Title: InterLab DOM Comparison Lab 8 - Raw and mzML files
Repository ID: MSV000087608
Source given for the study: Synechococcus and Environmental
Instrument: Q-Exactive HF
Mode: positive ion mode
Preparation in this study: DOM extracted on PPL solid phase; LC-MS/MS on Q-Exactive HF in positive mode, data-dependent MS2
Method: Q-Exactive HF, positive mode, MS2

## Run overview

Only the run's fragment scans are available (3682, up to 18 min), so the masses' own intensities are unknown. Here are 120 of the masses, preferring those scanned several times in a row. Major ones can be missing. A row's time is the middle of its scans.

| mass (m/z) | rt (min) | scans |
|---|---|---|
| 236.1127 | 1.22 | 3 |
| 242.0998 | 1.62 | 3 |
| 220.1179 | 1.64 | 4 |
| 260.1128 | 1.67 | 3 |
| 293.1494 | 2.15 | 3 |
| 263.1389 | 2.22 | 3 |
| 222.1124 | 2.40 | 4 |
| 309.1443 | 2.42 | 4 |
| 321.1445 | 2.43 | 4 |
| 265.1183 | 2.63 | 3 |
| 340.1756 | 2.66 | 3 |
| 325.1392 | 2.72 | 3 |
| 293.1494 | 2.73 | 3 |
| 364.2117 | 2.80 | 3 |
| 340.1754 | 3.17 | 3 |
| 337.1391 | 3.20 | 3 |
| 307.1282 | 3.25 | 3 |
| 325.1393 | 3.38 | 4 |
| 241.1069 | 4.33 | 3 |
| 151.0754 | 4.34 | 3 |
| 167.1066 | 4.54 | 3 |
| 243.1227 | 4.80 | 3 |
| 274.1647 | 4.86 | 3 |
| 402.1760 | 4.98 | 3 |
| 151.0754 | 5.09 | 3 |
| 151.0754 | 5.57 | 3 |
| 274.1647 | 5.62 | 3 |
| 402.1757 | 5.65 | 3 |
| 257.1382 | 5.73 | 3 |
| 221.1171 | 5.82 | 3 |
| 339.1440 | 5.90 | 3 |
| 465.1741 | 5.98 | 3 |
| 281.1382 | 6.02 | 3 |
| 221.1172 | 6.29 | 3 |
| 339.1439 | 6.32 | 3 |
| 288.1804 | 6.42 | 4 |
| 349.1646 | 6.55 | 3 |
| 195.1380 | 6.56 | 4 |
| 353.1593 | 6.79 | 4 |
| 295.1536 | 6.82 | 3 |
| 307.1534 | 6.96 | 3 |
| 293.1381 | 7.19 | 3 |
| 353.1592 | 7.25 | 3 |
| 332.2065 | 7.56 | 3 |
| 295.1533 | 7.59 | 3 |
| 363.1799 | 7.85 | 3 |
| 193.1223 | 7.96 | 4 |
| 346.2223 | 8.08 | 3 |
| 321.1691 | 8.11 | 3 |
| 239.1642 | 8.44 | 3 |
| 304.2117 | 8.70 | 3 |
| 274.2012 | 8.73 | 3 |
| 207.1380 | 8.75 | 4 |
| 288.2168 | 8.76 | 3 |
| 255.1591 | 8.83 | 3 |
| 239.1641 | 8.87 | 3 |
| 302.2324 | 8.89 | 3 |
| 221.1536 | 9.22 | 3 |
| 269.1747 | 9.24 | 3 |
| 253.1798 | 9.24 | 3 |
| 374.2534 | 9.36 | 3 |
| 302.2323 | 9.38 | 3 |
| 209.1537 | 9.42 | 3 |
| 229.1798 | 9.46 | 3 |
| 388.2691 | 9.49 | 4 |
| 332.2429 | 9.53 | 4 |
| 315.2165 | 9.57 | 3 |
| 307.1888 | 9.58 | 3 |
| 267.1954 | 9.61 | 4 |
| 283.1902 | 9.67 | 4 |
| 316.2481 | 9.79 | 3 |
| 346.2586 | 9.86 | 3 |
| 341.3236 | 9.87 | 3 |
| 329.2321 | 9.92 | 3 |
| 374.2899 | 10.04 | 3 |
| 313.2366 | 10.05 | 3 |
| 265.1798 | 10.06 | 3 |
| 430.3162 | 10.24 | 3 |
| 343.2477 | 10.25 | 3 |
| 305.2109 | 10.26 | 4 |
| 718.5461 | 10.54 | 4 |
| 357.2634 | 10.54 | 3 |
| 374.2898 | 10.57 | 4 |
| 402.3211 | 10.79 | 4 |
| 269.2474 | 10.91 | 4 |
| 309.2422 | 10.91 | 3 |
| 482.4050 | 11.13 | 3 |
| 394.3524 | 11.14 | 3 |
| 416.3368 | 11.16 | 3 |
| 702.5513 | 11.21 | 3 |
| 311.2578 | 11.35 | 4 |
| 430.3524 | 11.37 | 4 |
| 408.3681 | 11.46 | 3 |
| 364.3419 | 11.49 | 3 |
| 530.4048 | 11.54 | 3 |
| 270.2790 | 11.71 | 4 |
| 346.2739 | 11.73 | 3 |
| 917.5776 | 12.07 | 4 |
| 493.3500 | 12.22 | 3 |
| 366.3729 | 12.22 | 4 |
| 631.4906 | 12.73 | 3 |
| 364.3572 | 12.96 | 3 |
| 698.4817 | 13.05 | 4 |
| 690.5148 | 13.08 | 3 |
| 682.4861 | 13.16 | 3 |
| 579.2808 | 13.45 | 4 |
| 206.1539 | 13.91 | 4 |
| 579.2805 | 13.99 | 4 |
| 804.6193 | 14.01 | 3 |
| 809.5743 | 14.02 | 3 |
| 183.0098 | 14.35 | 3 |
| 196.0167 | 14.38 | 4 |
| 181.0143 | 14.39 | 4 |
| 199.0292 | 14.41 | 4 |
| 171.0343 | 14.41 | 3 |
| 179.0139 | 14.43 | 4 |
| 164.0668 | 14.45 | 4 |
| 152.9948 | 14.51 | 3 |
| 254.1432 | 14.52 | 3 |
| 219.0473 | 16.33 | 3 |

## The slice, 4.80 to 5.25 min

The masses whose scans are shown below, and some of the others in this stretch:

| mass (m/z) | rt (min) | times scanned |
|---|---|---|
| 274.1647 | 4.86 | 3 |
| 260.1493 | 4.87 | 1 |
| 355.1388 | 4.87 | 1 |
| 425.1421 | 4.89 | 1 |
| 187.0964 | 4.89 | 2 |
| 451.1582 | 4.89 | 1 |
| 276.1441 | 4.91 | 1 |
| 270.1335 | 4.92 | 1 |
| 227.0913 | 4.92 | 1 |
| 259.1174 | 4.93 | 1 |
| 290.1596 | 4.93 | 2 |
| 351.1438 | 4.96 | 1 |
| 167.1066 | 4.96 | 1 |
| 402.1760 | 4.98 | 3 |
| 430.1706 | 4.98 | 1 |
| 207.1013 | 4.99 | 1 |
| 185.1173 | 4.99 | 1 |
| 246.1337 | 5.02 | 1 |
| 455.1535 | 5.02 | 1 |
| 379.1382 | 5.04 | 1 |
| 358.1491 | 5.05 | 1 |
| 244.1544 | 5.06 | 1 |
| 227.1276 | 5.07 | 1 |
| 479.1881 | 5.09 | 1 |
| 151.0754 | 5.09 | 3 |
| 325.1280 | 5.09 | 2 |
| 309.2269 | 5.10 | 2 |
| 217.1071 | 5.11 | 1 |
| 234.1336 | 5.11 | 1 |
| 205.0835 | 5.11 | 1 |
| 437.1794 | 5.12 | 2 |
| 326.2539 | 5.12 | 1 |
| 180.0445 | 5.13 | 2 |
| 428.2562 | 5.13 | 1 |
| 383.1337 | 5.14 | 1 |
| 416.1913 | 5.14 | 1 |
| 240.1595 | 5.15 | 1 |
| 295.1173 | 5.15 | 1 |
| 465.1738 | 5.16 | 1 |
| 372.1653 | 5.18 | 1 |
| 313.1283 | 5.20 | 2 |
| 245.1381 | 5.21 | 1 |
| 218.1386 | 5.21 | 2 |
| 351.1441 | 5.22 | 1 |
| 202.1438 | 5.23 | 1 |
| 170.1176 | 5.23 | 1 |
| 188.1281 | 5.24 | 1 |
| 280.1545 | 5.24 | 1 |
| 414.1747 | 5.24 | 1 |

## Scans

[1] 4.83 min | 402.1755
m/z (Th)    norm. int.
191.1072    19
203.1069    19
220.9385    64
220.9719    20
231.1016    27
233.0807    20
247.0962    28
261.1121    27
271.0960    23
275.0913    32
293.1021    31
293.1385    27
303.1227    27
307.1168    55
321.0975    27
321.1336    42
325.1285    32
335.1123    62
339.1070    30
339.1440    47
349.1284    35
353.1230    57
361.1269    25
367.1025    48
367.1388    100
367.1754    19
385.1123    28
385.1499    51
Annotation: Likely formula C18H24O9 ([M+NH4]+, ion C18H28NO9+). Estimated probability 0.93.
Assigned peaks: m/z 191.1072 C12H15O2+; m/z 203.1069 C13H15O2+; m/z 261.1121 C15H17O4+; m/z 275.0913 C15H15O5+; m/z 293.1021 C15H17O6+; m/z 293.1385 C16H21O5+; m/z 303.1227 C17H19O5+; m/z 321.0975 C16H17O7+; m/z 321.1336 C17H21O6+; m/z 325.1285 C16H21O7+ (C2H7NO2 lost); m/z 335.1123 C17H19O7+; m/z 339.1440 C17H23O7+ (CH5NO2 lost); m/z 349.1284 C18H21O7+ (2 H2O + NH3 lost); m/z 353.1230 C17H21O8+; m/z 367.1388 C18H23O8+ (H2O + NH3 lost); m/z 385.1499 C18H25O9+ (NH3 lost)

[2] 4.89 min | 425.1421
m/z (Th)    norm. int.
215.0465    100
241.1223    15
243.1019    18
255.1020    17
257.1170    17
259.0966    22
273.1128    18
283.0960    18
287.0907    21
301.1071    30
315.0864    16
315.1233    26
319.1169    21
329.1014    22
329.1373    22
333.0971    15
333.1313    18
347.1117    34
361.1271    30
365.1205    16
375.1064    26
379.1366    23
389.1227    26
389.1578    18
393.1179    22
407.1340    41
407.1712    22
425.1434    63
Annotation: Likely formula C20H24O10 ([M+H]+, ion C20H25O10+).

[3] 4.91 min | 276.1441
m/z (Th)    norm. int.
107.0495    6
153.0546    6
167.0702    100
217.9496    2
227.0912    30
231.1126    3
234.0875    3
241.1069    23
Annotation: Likely formula C12H18O6 ([M+NH4]+, ion C12H22NO6+). Estimated probability 0.99.
Assigned peaks: m/z 107.0495 C7H7O+; m/z 167.0702 C9H11O3+; m/z 227.0912 C11H15O5+; m/z 241.1069 C12H17O5+ (H2O + NH3 lost)

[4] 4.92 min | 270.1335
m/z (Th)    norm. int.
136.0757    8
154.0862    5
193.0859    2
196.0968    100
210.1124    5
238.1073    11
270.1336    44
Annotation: Composition C13H20NO5+; not identified further. Estimated probability 1.00.
Assigned peaks: m/z 136.0757 C8H10NO+; m/z 154.0862 C8H12NO2+; m/z 196.0968 C10H14NO3+ (C3H6O2 lost); m/z 210.1124 C11H16NO3+ (C2H4O2 lost); m/z 238.1073 C12H16NO4+ (CH4O lost); m/z 270.1336 C13H20NO5+ precursor

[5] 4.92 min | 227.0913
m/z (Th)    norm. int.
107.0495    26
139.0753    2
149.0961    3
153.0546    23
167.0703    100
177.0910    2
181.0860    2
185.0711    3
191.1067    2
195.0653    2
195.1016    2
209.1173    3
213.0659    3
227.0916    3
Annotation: Composition C11H15O5+; not identified further. Estimated probability 1.00.
Assigned peaks: m/z 107.0495 C7H7O+; m/z 153.0546 C8H9O3+ (C3H6O2 lost); m/z 167.0703 C9H11O3+ (C2H4O2 lost); m/z 227.0916 C11H15O5+ precursor

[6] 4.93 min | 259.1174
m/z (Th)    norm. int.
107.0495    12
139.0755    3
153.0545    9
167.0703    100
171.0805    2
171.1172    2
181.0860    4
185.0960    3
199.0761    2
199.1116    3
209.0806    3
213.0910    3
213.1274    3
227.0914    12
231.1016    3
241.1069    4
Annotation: Elutes with scan 3, and together they fit one molecule, C12H18O6, as [M+NH4]+ there and [M+H]+ here. That would make the ion C12H19O6+.
Assigned peaks: m/z 107.0495 C7H7O+; m/z 153.0545 C8H9O3+; m/z 167.0703 C9H11O3+ (C3H8O3 lost); m/z 227.0914 C11H15O5+ (CH4O lost)

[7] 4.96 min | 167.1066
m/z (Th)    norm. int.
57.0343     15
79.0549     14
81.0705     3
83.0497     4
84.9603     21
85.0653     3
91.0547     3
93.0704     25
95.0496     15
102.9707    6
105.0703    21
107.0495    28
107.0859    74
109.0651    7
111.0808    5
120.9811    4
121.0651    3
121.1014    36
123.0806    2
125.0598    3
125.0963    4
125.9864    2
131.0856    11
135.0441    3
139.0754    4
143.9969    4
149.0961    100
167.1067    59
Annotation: Composition C10H15O2+; not identified further. Estimated probability 1.00.
Assigned peaks: m/z 57.0343 C3H5O+; m/z 79.0549 C6H7+ (C4H8O2 lost); m/z 93.0704 C7H9+ (C3H6O2 lost); m/z 95.0496 C6H7O+ (C4H8O lost); m/z 105.0703 C8H9+ (C2H6O2 lost); m/z 107.0495 C7H7O+ (C3H8O lost); m/z 107.0859 C8H11+ (C2H4O2 lost); m/z 109.0651 C7H9O+ (C3H6O lost); m/z 111.0808 C7H11O+ (C3H4O lost); m/z 121.1014 C9H13+ (CH2O2 lost); m/z 125.0963 C8H13O+ (C2H2O lost); m/z 131.0856 C10H11+ (2 H2O lost); m/z 149.0961 C10H13O+ (H2O lost); m/z 167.1067 C10H15O2+ precursor

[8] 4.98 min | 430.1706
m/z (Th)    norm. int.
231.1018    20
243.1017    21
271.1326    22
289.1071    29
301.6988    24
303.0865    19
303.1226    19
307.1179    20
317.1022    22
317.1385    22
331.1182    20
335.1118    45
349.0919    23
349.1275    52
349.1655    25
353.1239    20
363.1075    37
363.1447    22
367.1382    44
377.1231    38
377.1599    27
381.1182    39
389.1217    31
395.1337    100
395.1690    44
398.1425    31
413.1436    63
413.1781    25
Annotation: Likely formula C19H24O10 ([M+NH4]+, ion C19H28NO10+). Estimated probability 0.93.
Assigned peaks: m/z 231.1018 C14H15O3+; m/z 271.1326 C17H19O3+; m/z 289.1071 C16H17O5+; m/z 303.0865 C16H15O6+; m/z 303.1226 C17H19O5+; m/z 307.1179 C16H19O6+; m/z 317.1022 C17H17O6+; m/z 317.1385 C18H21O5+; m/z 331.1182 C18H19O6+; m/z 349.0919 C17H17O8+; m/z 353.1239 C17H21O8+ (C2H7NO2 lost); m/z 363.1075 C18H19O8+; m/z 377.1231 C19H21O8+ (2 H2O + NH3 lost); m/z 381.1182 C18H21O9+; m/z 395.1337 C19H23O9+ (H2O + NH3 lost)

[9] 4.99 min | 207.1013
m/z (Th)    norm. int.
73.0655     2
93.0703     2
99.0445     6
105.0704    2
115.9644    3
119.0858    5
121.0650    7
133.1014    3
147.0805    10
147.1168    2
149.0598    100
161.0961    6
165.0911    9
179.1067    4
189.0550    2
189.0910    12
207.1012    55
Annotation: Composition C12H15O3+; not identified further. Estimated probability 0.99.
Assigned peaks: m/z 99.0445 C5H7O2+; m/z 119.0858 C9H11+ (C3H4O3 lost); m/z 121.0650 C8H9O+ (C4H6O2 lost); m/z 147.0805 C10H11O+ (C2H4O2 lost); m/z 149.0598 C9H9O2+ (C3H6O lost); m/z 161.0961 C11H13O+ (CH2O2 lost); m/z 165.0911 C10H13O2+ (C2H2O lost); m/z 189.0910 C12H13O2+ (H2O lost); m/z 207.1012 C12H15O3+ precursor

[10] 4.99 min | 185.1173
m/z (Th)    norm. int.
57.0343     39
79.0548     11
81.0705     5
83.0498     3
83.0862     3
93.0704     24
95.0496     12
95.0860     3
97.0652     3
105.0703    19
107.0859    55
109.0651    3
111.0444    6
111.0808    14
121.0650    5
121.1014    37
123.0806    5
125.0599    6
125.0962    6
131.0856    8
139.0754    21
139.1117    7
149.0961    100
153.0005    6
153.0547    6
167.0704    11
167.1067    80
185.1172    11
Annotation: Likely formula C10H16O3 ([M+H]+, ion C10H17O3+). Estimated probability 0.82.
Assigned peaks: m/z 57.0343 C3H5O+; m/z 79.0548 C6H7+; m/z 81.0705 C6H9+; m/z 93.0704 C7H9+ (C3H8O3 lost); m/z 95.0496 C6H7O+ (C4H10O2 lost); m/z 105.0703 C8H9+; m/z 107.0859 C8H11+ (C2H6O3 lost); m/z 111.0444 C6H7O2+ (C4H10O lost); m/z 111.0808 C7H11O+ (C3H6O2 lost); m/z 121.0650 C8H9O+; m/z 121.1014 C9H13+ (CH2O2 + H2O lost); m/z 123.0806 C8H11O+ (C2H6O2 lost); m/z 125.0599 C7H9O2+ (C3H8O lost); m/z 125.0962 C8H13O+ (C2H4O2 lost); m/z 131.0856 C10H11+ (3 H2O lost); m/z 139.0754 C8H11O2+ (C2H6O lost); m/z 139.1117 C9H15O+ (CH2O2 lost); m/z 149.0961 C10H13O+ (2 H2O lost); m/z 167.1067 C10H15O2+ (H2O lost); m/z 185.1172 C10H17O3+ precursor

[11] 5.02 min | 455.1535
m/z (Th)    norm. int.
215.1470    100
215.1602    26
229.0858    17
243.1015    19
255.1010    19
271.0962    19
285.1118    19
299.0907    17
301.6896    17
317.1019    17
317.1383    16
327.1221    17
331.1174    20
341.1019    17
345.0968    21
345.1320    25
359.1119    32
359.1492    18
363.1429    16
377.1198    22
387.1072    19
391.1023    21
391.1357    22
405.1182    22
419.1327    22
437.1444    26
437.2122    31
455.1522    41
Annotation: Losses from the precursor: H2O to 437.1444, 2 H2O to 419.1327. No confident formula. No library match.

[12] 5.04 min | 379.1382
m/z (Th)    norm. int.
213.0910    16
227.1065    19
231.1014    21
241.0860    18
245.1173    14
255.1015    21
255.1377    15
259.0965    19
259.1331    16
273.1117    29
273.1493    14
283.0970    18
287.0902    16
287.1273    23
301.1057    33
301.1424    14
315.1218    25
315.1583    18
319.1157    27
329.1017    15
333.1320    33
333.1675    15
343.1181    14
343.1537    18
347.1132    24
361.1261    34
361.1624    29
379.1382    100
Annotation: Likely formula C19H22O8 ([M+H]+, ion C19H23O8+). Estimated probability 0.73.
Assigned peaks: m/z 213.0910 C14H13O2+; m/z 227.1065 C15H15O2+; m/z 231.1014 C14H15O3+; m/z 241.0860 C15H13O3+; m/z 245.1173 C15H17O3+; m/z 255.1015 C16H15O3+; m/z 255.1377 C17H19O2+; m/z 259.0965 C15H15O4+; m/z 259.1331 C16H19O3+; m/z 273.1493 C17H21O3+; m/z 283.0970 C17H15O4+; m/z 329.1017 C18H17O6+; m/z 343.1181 C19H19O6+ (2 H2O lost); m/z 347.1132 C18H19O7+ (CH4O lost); m/z 379.1382 C19H23O8+ precursor

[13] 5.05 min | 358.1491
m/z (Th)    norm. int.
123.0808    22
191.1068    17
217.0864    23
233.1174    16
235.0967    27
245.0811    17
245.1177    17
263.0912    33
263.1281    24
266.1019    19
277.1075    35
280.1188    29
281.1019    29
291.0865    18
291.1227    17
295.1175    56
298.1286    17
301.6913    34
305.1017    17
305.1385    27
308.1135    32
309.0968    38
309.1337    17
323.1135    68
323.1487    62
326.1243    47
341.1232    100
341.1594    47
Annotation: Composition C16H24NO8+; not identified further. Estimated probability 1.00.
Assigned peaks: m/z 123.0808 C8H11O+; m/z 191.1068 C12H15O2+; m/z 217.0864 C13H13O3+; m/z 233.1174 C14H17O3+; m/z 235.0967 C13H15O4+; m/z 245.0811 C14H13O4+; m/z 245.1177 C15H17O3+; m/z 263.0912 C14H15O5+; m/z 263.1281 C15H19O4+ (CH5NO4 lost); m/z 266.1019 C13H16NO5+ (C3H8O3 lost); m/z 277.1075 C15H17O5+; m/z 280.1188 C14H18NO5+ (C2H6O3 lost); m/z 281.1019 C14H17O6+ (C2H7NO2 lost); m/z 291.0865 C15H15O6+; m/z 295.1175 C15H19O6+ (CH5NO2 lost); m/z 298.1286 C14H20NO6+ (C2H4O2 lost); m/z 305.1017 C16H17O6+ (2 H2O + NH3 lost); m/z 308.1135 C15H18NO6+; m/z 309.0968 C15H17O7+; m/z 323.1135 C16H19O7+ (H2O + NH3 lost); m/z 326.1243 C15H20NO7+ (CH4O lost); m/z 341.1232 C16H21O8+ (NH3 lost)

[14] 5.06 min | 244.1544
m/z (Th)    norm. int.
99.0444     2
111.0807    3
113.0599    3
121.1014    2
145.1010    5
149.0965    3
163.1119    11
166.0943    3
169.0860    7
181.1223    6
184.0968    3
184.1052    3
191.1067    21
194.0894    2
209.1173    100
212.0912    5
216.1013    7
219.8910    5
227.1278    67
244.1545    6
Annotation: Composition C12H22NO4+; not identified further. Estimated probability 1.00.
Assigned peaks: m/z 145.1010 C11H13+; m/z 163.1119 C11H15O+; m/z 169.0860 C9H13O3+ (C3H9NO lost); m/z 181.1223 C11H17O2+ (CH5NO2 lost); m/z 191.1067 C12H15O2+ (2 H2O + NH3 lost); m/z 209.1173 C12H17O3+ (H2O + NH3 lost); m/z 227.1278 C12H19O4+ (NH3 lost); m/z 244.1545 C12H22NO4+ precursor

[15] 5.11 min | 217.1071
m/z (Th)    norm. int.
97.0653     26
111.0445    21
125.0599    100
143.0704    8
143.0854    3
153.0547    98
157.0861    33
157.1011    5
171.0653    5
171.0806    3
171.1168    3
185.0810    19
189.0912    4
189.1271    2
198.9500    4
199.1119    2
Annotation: Likely formula C10H16O5 ([M+H]+, ion C10H17O5+). Estimated probability 0.98.
Assigned peaks: m/z 97.0653 C6H9O+; m/z 111.0445 C6H7O2+; m/z 125.0599 C7H9O2+ (C3H8O3 lost); m/z 143.0704 C7H11O3+ (C3H6O2 lost); m/z 153.0547 C8H9O3+; m/z 157.0861 C8H13O3+ (C2H4O2 lost); m/z 171.0653 C8H11O4+ (C2H6O lost); m/z 185.0810 C9H13O4+ (CH4O lost)
Candidates for C10H16O5 [M+H]+, with the chance of each: dimethyl 4-oxooctanedioate, COC(=O)CCCC(=O)CCC(=O)OC (6%); dimethyl 3-acetylhexanedioate, COC(=O)CCC(CC(=O)OC)C(C)=O (4%); other (90%)

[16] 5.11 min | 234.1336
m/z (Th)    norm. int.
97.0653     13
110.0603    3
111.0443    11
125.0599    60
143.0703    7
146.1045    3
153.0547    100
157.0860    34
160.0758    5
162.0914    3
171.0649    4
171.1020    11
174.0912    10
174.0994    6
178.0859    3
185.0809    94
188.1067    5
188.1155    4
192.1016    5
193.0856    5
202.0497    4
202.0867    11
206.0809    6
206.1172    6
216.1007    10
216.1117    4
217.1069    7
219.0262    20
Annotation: Elutes with scan 15, and the two masses fit one molecule, C10H16O5, as [M+H]+ there and [M+NH4]+ here. The ion is then C10H20NO5+.
Assigned peaks: m/z 97.0653 C6H9O+; m/z 111.0443 C6H7O2+; m/z 125.0599 C7H9O2+; m/z 143.0703 C7H11O3+ (C3H9NO2 lost); m/z 153.0547 C8H9O3+; m/z 157.0860 C8H13O3+ (C2H7NO2 lost); m/z 171.1020 C9H15O3+ (CH5NO2 lost); m/z 185.0809 C9H13O4+; m/z 217.1069 C10H17O5+ (NH3 lost)
Candidates for C10H16O5 [M+NH4]+, with the chance of each: dimethyl 3-acetylhexanedioate, COC(=O)CCC(CC(=O)OC)C(C)=O (7%); dimethyl 4-oxooctanedioate, COC(=O)CCCC(=O)CCC(=O)OC (4%); other (89%)

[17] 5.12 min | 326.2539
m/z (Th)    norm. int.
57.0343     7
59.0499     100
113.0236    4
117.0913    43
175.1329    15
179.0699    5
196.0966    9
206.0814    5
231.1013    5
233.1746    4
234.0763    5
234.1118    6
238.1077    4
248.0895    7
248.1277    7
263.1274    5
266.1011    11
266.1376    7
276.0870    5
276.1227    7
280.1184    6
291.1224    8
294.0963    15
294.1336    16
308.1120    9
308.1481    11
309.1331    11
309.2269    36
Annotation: Likely PPG (5), CC(O)COC(C)COC(C)COC(C)COC(C)CO or a close isomer (C15H32O6, [M+NH4]+). Estimated probability 0.79. Class: Organooxygen compounds.
Assigned peaks: m/z 57.0343 C3H5O+; m/z 59.0499 C3H7O+; m/z 113.0236 C5H5O3+; m/z 117.0913 C6H13O2+; m/z 175.1329 C9H19O3+; m/z 233.1746 C12H25O4+; m/z 309.2269 C15H33O6+ (NH3 lost)
Candidates for C15H32O6 [M+NH4]+, with the chance of each: PPG (5), CC(O)COC(C)COC(C)COC(C)COC(C)CO (28%); OCCCOCCCOCCCOCCCOCCCO (9%); other (63%)

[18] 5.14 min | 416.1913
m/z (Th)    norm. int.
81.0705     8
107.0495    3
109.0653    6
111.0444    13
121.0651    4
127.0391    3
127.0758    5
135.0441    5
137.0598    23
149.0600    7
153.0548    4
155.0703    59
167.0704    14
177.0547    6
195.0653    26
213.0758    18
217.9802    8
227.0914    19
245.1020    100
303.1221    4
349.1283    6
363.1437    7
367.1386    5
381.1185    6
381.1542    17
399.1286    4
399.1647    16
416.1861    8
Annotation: Likely formula C19H26O9 ([M+NH4]+, ion C19H30NO9+). Estimated probability 0.99.
Assigned peaks: m/z 81.0705 C6H9+; m/z 109.0653 C7H9O+; m/z 111.0444 C6H7O2+; m/z 127.0758 C7H11O2+; m/z 135.0441 C8H7O2+; m/z 137.0598 C8H9O2+; m/z 149.0600 C9H9O2+; m/z 153.0548 C8H9O3+; m/z 155.0703 C8H11O3+; m/z 167.0704 C9H11O3+; m/z 177.0547 C10H9O3+; m/z 195.0653 C10H11O4+; m/z 213.0758 C10H13O5+; m/z 227.0914 C11H15O5+; m/z 245.1020 C11H17O6+; m/z 349.1283 C18H21O7+; m/z 363.1437 C19H23O7+ (2 H2O + NH3 lost); m/z 367.1386 C18H23O8+; m/z 381.1542 C19H25O8+ (H2O + NH3 lost); m/z 399.1647 C19H27O9+ (NH3 lost)

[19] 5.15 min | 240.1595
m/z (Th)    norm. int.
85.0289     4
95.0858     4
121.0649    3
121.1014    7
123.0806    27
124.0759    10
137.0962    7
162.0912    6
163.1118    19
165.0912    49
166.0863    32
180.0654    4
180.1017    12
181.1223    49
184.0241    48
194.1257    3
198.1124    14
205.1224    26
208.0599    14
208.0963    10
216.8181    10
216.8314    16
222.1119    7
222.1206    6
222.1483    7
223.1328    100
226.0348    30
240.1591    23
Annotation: Composition C13H22NO3+; not identified further. Estimated probability 1.00.
Assigned peaks: m/z 85.0289 C4H5O2+; m/z 95.0858 C7H11+; m/z 121.1014 C9H13+; m/z 123.0806 C8H11O+; m/z 137.0962 C9H13O+; m/z 162.0912 C10H12NO+; m/z 163.1118 C11H15O+ (C2H7NO2 lost); m/z 165.0912 C10H13O2+ (C3H9NO lost); m/z 166.0863 C9H12NO2+ (C4H10O lost); m/z 180.1017 C10H14NO2+ (C3H8O lost); m/z 181.1223 C11H17O2+ (C2H5NO lost); m/z 198.1124 C10H16NO3+ (C3H6 lost); m/z 205.1224 C13H17O2+ (H2O + NH3 lost); m/z 222.1483 C13H20NO2+ (H2O lost); m/z 223.1328 C13H19O3+ (NH3 lost); m/z 240.1591 C13H22NO3+ precursor

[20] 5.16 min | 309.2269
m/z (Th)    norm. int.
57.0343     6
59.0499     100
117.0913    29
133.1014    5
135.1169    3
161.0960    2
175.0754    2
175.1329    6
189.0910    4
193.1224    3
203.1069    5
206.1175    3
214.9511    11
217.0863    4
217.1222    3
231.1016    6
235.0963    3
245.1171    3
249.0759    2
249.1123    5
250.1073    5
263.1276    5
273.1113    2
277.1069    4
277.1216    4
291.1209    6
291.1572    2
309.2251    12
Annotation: Comes out with scan 17, and together they fit one molecule, C15H32O6, as [M+NH4]+ there and [M+H]+ here. The ion is then C15H33O6+.
Assigned peaks: m/z 57.0343 C3H5O+; m/z 59.0499 C3H7O+; m/z 117.0913 C6H13O2+; m/z 133.1014 C10H13+; m/z 175.1329 C9H19O3+; m/z 309.2251 C15H33O6+ precursor
Candidates for C15H32O6 [M+H]+, with the chance of each: PPG (5), CC(O)COC(C)COC(C)COC(C)COC(C)CO (24%); other (76%)

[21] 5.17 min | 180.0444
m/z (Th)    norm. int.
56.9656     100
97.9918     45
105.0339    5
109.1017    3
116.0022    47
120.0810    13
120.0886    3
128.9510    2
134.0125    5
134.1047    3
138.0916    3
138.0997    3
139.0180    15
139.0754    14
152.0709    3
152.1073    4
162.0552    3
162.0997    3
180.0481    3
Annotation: Probably not a sample metabolite as such: calcium adduct ion, CaC6H10N3O+. Estimated probability 0.77.

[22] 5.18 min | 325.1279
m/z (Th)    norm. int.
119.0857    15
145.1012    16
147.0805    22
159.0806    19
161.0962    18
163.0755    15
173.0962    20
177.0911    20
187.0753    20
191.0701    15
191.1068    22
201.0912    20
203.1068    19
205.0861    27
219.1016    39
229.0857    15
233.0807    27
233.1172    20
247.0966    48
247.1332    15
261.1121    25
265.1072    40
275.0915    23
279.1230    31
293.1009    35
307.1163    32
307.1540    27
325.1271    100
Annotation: Composition C16H21O7+; not identified further. Estimated probability 1.00.
Assigned peaks: m/z 119.0857 C9H11+; m/z 145.1012 C11H13+; m/z 147.0805 C10H11O+; m/z 159.0806 C11H11O+; m/z 161.0962 C11H13O+; m/z 163.0755 C10H11O2+; m/z 173.0962 C12H13O+; m/z 177.0911 C11H13O2+; m/z 187.0753 C12H11O2+; m/z 191.0701 C11H11O3+; m/z 191.1068 C12H15O2+; m/z 201.0912 C13H13O2+; m/z 203.1068 C13H15O2+; m/z 205.0861 C12H13O3+; m/z 219.1016 C13H15O3+; m/z 229.0857 C14H13O3+; m/z 233.0807 C13H13O4+ (C3H8O3 lost); m/z 233.1172 C14H17O3+ (C2H4O4 lost); m/z 247.0966 C14H15O4+ (C2H6O3 lost); m/z 247.1332 C15H19O3+ (CH2O4 lost); m/z 261.1121 C15H17O4+ (CH2O2 + H2O lost); m/z 265.1072 C14H17O5+ (C2H4O2 lost); m/z 275.0915 C15H15O5+; m/z 279.1230 C15H19O5+ (CH2O2 lost); m/z 325.1271 C16H21O7+ precursor

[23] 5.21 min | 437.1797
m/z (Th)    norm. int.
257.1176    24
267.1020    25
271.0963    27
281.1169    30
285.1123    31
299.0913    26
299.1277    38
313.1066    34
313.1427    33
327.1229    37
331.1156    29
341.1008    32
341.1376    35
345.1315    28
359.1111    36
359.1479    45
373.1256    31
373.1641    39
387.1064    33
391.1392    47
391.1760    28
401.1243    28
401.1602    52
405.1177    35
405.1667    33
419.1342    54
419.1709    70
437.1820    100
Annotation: Tentatively CCOC(=O)C12OCC34C(CC5C(C)=C(O)C(=O)CC5(C)C3C(O)C1O)OC(=O)CC24 or a related isomer (C22H28O9, [M+H]+). Estimated probability 0.51.
Assigned peaks: m/z 257.1176 C16H17O3+; m/z 271.0963 C16H15O4+; m/z 285.1123 C17H17O4+; m/z 299.1277 C18H19O4+; m/z 327.1229 C19H19O5+; m/z 391.1392 C20H23O8+ (C2H6O lost); m/z 391.1760 C21H27O7+ (CH2O2 lost); m/z 401.1602 C22H25O7+ (2 H2O lost); m/z 419.1709 C22H27O8+ (H2O lost); m/z 437.1820 C22H29O9+ precursor
Candidates for C22H28O9 [M+H]+, with the chance of each: CCOC(=O)C12OCC34C(CC5C(C)=C(O)C(=O)CC5(C)C3C(O)C1O)OC(=O)CC24 (19%); holocanthone, CC(=O)OC1C(=O)OC2CC3C(C)=CC(=O)C(O)C3(C)C3C4(O)OCC23C1C(C)C4O (4%); other (77%)

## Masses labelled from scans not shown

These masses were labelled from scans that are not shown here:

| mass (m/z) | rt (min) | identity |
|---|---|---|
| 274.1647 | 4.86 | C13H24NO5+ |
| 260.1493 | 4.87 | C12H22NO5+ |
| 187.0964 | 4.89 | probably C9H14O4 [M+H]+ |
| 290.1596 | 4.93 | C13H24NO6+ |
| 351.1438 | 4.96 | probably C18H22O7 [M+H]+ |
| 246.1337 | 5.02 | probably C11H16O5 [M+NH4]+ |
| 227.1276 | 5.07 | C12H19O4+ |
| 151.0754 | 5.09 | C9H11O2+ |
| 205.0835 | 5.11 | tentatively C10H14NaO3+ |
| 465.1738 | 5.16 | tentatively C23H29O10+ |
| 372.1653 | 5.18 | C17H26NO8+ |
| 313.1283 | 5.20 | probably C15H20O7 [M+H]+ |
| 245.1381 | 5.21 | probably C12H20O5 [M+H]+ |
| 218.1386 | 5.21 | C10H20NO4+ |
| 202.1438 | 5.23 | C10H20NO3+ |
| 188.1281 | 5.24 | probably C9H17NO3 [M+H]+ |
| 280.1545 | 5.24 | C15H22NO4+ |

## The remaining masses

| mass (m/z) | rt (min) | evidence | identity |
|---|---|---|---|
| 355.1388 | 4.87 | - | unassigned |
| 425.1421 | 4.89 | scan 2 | probably C20H24O10 [M+H]+ |
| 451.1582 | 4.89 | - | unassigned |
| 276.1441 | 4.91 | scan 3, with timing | probably [M+NH4]+ of the molecule that gives 259.1174 (C12H18O6) |
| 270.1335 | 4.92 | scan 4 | C13H20NO5+ |
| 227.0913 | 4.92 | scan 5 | C11H15O5+ |
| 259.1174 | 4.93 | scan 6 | probably C12H18O6 [M+H]+ |
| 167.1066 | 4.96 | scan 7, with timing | probably [M+H-H2O]+ of the molecule that gives 185.1173 (C10H16O3) |
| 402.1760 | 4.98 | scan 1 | probably C18H24O9 [M+NH4]+ |
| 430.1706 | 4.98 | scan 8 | probably C19H24O10 [M+NH4]+ |
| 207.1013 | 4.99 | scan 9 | C12H15O3+ |
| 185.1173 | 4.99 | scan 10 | probably C10H16O3 [M+H]+ |
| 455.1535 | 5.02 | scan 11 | unassigned |
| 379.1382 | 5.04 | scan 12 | probably C19H22O8 [M+H]+ |
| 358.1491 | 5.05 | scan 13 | C16H24NO8+ |
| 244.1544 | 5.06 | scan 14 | C12H22NO4+ |
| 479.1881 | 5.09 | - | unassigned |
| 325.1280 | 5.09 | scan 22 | C16H21O7+ |
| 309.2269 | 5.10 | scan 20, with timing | probably [M+H]+ of the molecule that gives 326.2539 (likely PPG (5) or an isomer), usually a lab contaminant |
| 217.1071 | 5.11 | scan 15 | probably C10H16O5 [M+H]+ |
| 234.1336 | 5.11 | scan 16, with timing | probably [M+NH4]+ of the molecule that gives 217.1071 (C10H16O5) |
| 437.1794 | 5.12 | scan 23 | tentatively CCOC(=O)C12OCC34C(CC5C(C)=C(O)C(=O)CC5(C)C3C(O)C1O)OC(=O)CC24 or an isomer, C22H28O9 [M+H]+ |
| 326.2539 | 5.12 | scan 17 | likely PPG (5) or an isomer, C15H32O6 [M+NH4]+, usually a lab contaminant |
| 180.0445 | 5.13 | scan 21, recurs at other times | probably a calcium adduct ion (perhaps background, or a peak's tail) |
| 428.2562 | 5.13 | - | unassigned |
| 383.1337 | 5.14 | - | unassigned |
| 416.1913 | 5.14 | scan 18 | probably C19H26O9 [M+NH4]+ |
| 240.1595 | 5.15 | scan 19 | C13H22NO3+ |
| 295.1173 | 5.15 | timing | probably [M+H-H2O]+ of the molecule that gives 313.1283 (C15H20O7) |
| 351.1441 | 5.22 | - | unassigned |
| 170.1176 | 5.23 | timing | probably [M+H-H2O]+ of the molecule that gives 188.1281 (C9H17NO3) |
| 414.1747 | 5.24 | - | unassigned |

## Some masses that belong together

- At 4.93 min, 2 masses probably come from one molecule, C12H18O6: 259.1174 [M+H]+ and 276.1441 [M+NH4]+.
- At 4.99 min, 2 masses probably come from one molecule, C10H16O3: 185.1173 [M+H]+ and 167.1066 [M+H-H2O]+.
- At 5.11 min, 2 masses probably come from one molecule, C10H16O5: 217.1071 [M+H]+ and 234.1336 [M+NH4]+.
- At 5.12 min, 2 masses probably come from one molecule, likely PPG (5) or an isomer (C15H32O6), usually a lab contaminant: 326.2539 [M+NH4]+ and 309.2269 [M+H]+.
- At 5.20 min, 2 masses probably come from one molecule, C15H20O7: 313.1283 [M+H]+ and 295.1173 [M+H-H2O]+.
- At 5.24 min, 2 masses probably come from one molecule, C9H17NO3: 188.1281 [M+H]+ and 170.1176 [M+H-H2O]+.